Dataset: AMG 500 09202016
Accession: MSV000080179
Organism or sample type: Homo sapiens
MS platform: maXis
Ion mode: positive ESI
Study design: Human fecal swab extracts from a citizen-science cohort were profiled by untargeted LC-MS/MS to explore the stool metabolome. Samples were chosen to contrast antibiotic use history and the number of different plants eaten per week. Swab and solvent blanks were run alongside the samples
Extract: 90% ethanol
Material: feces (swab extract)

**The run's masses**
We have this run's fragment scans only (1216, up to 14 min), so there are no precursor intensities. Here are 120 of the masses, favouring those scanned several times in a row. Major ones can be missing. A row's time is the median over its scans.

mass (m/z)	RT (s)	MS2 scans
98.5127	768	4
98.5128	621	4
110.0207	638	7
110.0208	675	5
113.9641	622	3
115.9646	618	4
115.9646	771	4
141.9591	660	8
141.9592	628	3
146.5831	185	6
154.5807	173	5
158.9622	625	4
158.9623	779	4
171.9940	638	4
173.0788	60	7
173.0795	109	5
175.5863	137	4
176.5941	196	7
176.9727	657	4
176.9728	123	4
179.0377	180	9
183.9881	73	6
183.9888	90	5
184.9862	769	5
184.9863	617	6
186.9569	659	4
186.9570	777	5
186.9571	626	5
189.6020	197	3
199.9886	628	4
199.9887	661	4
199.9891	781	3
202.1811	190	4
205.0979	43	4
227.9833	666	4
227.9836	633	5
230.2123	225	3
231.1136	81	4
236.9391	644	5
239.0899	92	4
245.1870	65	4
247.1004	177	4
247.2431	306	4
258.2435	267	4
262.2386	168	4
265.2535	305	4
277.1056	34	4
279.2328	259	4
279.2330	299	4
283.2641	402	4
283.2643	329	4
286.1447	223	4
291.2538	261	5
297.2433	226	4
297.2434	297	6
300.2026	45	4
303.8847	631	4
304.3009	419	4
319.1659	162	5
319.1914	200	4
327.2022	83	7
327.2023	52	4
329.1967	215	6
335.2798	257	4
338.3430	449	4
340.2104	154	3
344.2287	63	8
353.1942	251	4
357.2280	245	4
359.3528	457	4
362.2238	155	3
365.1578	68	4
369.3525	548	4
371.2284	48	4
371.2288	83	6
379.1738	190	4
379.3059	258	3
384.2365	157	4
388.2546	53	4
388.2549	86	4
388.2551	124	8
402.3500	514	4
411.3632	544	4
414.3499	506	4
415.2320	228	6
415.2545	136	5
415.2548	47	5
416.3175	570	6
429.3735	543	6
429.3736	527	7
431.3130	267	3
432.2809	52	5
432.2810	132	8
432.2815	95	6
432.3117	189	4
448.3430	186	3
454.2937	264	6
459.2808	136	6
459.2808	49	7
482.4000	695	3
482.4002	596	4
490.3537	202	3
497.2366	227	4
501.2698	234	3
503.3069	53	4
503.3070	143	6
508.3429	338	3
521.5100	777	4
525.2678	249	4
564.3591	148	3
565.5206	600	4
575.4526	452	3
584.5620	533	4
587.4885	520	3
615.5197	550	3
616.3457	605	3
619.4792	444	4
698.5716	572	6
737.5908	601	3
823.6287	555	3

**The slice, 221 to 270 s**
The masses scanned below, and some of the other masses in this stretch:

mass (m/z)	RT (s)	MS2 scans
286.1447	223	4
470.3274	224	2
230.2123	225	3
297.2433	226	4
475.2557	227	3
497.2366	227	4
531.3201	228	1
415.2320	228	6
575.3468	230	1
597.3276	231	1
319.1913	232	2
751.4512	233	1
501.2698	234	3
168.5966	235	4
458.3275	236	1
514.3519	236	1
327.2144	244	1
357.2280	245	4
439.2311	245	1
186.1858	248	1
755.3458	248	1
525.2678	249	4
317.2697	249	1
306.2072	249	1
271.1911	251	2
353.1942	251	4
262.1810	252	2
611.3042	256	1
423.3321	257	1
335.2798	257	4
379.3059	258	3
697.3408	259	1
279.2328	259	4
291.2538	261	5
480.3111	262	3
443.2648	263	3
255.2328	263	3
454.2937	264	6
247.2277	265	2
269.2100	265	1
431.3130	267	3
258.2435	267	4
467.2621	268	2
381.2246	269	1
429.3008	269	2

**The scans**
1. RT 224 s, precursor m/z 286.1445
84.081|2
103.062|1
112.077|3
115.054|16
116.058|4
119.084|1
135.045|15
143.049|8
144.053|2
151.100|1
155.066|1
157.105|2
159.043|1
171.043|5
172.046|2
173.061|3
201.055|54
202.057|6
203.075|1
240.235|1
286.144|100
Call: Level 3: C17H19NO3 | [M+H]+ | Piperine or isomer | O=C(C=CC=Cc1ccc2c(c1)OCO2)N1CCCCC1. Compound class: Alkaloids and derivatives.

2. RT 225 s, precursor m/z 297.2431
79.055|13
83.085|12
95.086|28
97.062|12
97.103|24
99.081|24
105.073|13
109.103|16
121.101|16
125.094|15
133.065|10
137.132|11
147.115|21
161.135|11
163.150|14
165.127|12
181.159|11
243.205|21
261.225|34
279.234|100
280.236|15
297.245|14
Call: Peaks explained: 279.234 C18H31O2+, 165.127 C11H17O+, 109.103 C8H13+, 99.081 C6H11O+, 95.086 C7H11+, 79.055 C6H7+. The ion is C18H33O3+. Confidence 1.00.

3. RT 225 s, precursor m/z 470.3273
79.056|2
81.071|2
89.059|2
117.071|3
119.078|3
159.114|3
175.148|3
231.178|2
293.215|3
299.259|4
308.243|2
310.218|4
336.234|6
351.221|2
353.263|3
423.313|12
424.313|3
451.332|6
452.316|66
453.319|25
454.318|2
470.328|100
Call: Best ion formula, uncertain: C29H44NO4+. A better scan would help confirm this. Confidence 0.83.

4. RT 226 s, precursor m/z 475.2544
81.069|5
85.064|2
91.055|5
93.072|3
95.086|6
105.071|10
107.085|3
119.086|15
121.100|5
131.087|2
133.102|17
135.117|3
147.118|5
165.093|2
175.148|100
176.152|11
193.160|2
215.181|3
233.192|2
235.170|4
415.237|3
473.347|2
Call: C23H39O10+ fits the precursor's mass; [M+H]+ of C23H38O10. Structure not assigned.

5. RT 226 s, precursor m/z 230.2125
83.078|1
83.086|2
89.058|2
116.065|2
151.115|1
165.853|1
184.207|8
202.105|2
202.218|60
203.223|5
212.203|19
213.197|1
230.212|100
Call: Likely formula C13H27NO2 ([M+H]+, ion C13H28NO2+). Confidence 0.97.

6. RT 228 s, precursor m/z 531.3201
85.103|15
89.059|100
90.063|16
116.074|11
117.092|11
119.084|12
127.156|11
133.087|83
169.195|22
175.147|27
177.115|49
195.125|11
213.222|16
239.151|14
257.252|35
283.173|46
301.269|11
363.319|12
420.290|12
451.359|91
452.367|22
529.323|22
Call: Best ion formula, uncertain: C24H51O10S+. A better scan would help confirm this.

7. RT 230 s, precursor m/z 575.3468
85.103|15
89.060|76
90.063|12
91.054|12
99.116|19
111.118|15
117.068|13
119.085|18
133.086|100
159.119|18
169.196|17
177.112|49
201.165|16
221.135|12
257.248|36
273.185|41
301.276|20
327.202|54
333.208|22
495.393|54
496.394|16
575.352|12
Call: Assigned product ions: 133.086 C6H13O3+, 89.060 C4H9O2+. [M+H]+ of C26H54O11S; a weak lead is CCCCCCCCCCCCOCCOCCOCCOCCOCCOCCOCCOS(=O)(=O)O or something close to it. Confidence 0.64.

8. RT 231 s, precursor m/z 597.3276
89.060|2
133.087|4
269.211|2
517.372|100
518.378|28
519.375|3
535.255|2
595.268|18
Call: Comes out with scan 7, and together they fit one molecule, C26H54O11S, as [M+H]+ there and [M+Na]+ here. [M+Na]+ of C26H54O11S; a weak lead is CCCCCCCCCCCCOCCOCCOCCOCCOCCOCCOCCOS(=O)(=O)O or something close to it. Another ion of the same compound would help confirm this. Confidence 0.62.

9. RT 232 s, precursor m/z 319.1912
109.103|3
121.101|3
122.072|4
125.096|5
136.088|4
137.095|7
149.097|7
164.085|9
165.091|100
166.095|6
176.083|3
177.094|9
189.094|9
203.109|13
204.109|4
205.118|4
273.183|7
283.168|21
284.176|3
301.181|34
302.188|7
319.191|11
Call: Likely formula C19H26O4 ([M+H]+, ion C19H27O4+). A better scan would help confirm this. Confidence 0.75.

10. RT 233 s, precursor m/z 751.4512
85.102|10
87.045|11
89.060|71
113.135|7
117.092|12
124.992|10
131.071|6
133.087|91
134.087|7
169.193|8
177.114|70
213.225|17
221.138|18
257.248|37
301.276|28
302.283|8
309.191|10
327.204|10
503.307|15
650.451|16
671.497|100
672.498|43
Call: Best ion formula, uncertain: C34H71O15S+. Confidence 0.70.

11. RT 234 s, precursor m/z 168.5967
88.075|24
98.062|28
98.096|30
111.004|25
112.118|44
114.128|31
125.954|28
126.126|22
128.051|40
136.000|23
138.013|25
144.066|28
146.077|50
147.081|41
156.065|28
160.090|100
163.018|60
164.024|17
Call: No confident match or formula.

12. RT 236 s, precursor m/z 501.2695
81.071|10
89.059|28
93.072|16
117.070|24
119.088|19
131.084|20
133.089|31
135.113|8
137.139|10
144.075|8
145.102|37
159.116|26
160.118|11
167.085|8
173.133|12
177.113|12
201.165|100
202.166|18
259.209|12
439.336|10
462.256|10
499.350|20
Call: Fragment formulas: 201.165 C15H21+, 145.102 C11H13+, 117.070 C9H9+, 89.059 C4H9O2+. Best ion formula, uncertain: C25H41O10+. Confidence 0.57.

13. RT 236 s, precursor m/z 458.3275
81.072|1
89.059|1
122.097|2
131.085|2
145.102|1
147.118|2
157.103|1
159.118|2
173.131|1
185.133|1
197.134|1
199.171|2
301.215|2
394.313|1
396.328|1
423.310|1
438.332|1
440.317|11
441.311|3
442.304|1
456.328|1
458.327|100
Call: The ion is C28H44NO4+. Confidence 0.95.

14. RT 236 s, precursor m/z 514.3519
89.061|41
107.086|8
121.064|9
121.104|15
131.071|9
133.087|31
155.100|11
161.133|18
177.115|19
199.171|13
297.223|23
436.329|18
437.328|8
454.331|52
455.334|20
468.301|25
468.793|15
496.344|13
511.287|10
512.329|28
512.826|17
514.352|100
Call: Best ion formula, uncertain: C31H48NO5+. A better scan would help confirm this.

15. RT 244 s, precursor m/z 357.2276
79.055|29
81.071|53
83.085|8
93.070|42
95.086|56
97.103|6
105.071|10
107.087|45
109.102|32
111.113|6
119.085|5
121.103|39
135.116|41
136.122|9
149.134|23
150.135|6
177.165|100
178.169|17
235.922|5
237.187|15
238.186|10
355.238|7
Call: Likely formula C19H32O6 ([M+H]+, ion C19H33O6+). Confidence 0.96.

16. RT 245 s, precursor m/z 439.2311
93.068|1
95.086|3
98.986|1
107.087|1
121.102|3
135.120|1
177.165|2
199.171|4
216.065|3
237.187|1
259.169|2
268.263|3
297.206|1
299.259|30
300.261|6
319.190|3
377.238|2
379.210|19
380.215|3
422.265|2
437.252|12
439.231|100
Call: Likely formula C21H36O8 ([M+Na]+, ion C21H36NaO8+). Confidence 0.98.

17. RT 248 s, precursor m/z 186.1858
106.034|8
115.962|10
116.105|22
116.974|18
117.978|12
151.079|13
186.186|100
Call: Best ion formula, uncertain: C11H24NO+.

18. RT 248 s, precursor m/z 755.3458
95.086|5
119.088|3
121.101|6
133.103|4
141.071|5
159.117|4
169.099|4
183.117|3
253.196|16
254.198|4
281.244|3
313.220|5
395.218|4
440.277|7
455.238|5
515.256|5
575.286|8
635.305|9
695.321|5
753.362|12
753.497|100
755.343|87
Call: Fragments with one fitting formula: 121.101 C9H13+, 95.086 C7H11+.

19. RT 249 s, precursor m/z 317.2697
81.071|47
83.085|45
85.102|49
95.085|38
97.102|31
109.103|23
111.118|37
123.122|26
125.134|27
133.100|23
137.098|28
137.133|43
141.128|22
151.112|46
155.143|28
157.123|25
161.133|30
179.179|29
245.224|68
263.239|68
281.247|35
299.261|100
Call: Likely formula C18H36O4 ([M+H]+, ion C18H37O4+).

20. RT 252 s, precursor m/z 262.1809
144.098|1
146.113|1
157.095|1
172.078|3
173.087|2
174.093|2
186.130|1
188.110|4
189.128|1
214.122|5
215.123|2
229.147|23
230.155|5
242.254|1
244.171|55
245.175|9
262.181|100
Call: Likely formula C16H23NO2 ([M+H]+, ion C16H24NO2+). Confidence 0.92.

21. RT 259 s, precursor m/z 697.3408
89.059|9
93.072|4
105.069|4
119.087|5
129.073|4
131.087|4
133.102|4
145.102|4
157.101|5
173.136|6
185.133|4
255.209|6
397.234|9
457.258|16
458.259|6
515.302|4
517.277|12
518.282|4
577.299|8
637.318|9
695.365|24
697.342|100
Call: Mass differences fit C2H4O2 to 637.318, C6H12O6 to 517.277. Fragments with one fitting formula: 157.101 C12H13+, 145.102 C11H13+, 133.102 C10H13+, 131.087 C10H11+, 119.087 C9H11+.

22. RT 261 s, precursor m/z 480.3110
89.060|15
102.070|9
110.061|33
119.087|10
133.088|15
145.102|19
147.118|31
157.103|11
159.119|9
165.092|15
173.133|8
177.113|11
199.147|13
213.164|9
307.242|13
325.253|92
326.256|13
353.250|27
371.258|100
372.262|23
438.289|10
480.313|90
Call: Likely formula C30H41NO4 ([M+H]+, ion C30H42NO4+). Confidence 0.73.
Structure candidates for C30H41NO4 [M+H]+, most likely first: CC(CCC(=O)Nc1ccc(O)cc1)C1CCC2C3CCC4CC(=O)CCC4(C)C3CC(=O)C12C (in silico) (0.09); CC(CCC(=O)Nc1ccccc1O)C1CCC2C3CCC4CC(=O)CCC4(C)C3CC(=O)C12C (in silico) (0.06); not listed (0.85)

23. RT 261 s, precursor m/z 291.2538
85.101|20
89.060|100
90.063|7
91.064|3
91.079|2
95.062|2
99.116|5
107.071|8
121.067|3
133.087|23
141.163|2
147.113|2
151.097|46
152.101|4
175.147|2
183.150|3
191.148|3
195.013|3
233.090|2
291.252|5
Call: Likely formula C16H34O4 ([M+H]+, ion C16H35O4+). Confidence 0.96. Likely class: Organooxygen compounds.

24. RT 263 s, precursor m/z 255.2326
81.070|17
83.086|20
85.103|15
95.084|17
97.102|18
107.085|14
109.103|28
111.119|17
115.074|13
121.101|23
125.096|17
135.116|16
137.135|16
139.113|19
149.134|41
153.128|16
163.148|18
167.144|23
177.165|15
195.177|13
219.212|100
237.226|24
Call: The ion is C16H31O2+. Confidence 1.00.

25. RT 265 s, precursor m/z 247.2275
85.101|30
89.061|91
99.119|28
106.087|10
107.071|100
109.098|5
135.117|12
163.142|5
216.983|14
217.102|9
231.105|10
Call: Fragment formulas: 135.117 C10H15+, 107.071 C4H11O3+, 85.101 C6H13+. [M+H]+ of C14H30O3; a weak lead is 2-(2-decoxyethoxy)ethanol, CCCCCCCCCCOCCOCCO or something close to it. Confidence 0.58. Likely class: Organooxygen compounds.

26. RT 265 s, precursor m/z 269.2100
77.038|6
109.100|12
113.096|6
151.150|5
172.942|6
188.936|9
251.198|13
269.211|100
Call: Comes out with scan 25, and together they fit one molecule, C14H30O3, as [M+H]+ there and [M+Na]+ here. Going by this scan only: Best ion formula, uncertain: C16H29O3+. A better scan would help confirm this.

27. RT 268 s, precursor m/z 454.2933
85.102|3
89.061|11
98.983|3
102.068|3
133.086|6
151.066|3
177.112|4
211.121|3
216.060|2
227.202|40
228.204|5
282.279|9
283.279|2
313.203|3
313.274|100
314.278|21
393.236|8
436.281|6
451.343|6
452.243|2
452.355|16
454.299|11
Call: Assigned ions: 313.274 C19H37O3+, 282.279 C18H36NO+, 227.202 C14H27O2+, 89.061 C4H9O2+. [M+H]+ of LPE 16:0, C21H44NO7P (rule-based lipid annotation). Branching and the place of the chain on the backbone are not determined.

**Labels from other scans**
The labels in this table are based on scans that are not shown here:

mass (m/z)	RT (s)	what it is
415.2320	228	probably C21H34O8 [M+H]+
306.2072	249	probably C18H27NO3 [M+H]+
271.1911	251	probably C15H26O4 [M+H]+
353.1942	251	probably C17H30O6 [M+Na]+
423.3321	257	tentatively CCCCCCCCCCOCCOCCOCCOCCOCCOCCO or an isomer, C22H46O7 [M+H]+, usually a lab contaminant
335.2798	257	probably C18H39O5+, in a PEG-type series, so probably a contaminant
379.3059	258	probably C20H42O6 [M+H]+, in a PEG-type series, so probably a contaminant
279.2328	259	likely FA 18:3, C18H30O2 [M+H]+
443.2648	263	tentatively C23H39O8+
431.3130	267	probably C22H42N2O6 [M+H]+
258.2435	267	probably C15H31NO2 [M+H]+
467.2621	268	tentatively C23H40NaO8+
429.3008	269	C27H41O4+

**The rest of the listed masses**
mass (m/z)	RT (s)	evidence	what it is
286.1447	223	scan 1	tentatively Piperine or an isomer, C17H19NO3 [M+H]+
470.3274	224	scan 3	tentatively C29H44NO4+
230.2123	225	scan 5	probably C13H27NO2 [M+H]+
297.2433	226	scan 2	C18H33O3+
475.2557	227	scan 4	probably C23H38O10 [M+H]+
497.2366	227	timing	probably [M+Na]+ of the molecule that gives 475.2557 (C23H38O10)
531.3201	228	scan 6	tentatively C24H51O10S+
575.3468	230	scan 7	tentatively CCCCCCCCCCCCOCCOCCOCCOCCOCCOCCOCCOS(=O)(=O)O or an isomer, C26H54O11S [M+H]+, usually a lab contaminant
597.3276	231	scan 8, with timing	probably [M+Na]+ of the molecule that gives 575.3468 (tentatively CCCCCCCCCCCCOCCOCCOCCOCCOCCOCCOCCOS(=O)(=O)O or an isomer), usually a lab contaminant
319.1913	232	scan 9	probably C19H26O4 [M+H]+
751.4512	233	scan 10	tentatively C34H71O15S+
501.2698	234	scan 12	tentatively C25H41O10+
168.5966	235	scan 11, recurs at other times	unassigned (perhaps background, or a peak's tail)
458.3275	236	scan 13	C28H44NO4+
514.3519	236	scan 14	tentatively C31H48NO5+
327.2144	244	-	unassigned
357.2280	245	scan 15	probably C19H32O6 [M+H]+
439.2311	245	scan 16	probably C21H36O8 [M+Na]+
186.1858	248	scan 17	tentatively C11H24NO+
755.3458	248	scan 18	unassigned
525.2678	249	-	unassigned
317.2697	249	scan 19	probably C18H36O4 [M+H]+
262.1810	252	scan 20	probably C16H23NO2 [M+H]+
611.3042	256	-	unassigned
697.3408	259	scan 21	unassigned
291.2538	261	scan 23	probably C16H34O4 [M+H]+, in a PEG-type series, so probably a contaminant
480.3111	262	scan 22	probably C30H41NO4 [M+H]+
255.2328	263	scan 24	C16H31O2+
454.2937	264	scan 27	LPE 16:0, C21H44NO7P [M+H]+
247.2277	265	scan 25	tentatively 2-(2-decoxyethoxy)ethanol or an isomer, C14H30O3 [M+H]+, usually a lab contaminant
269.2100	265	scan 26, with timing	tentatively C16H29O3+, though it may just be [M+Na]+ of the molecule that gives 247.2277 (tentatively 2-(2-decoxyethoxy)ethanol or an isomer), usually a lab contaminant
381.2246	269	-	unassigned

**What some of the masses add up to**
- At 227 s, 2 masses probably come from one molecule, C23H38O10: 475.2557 [M+H]+ and 497.2366 [M+Na]+.
- At 230 s, 2 masses probably come from one molecule, tentatively CCCCCCCCCCCCOCCOCCOCCOCCOCCOCCOCCOS(=O)(=O)O or an isomer (C26H54O11S), usually a lab contaminant: 575.3468 [M+H]+ and 597.3276 [M+Na]+.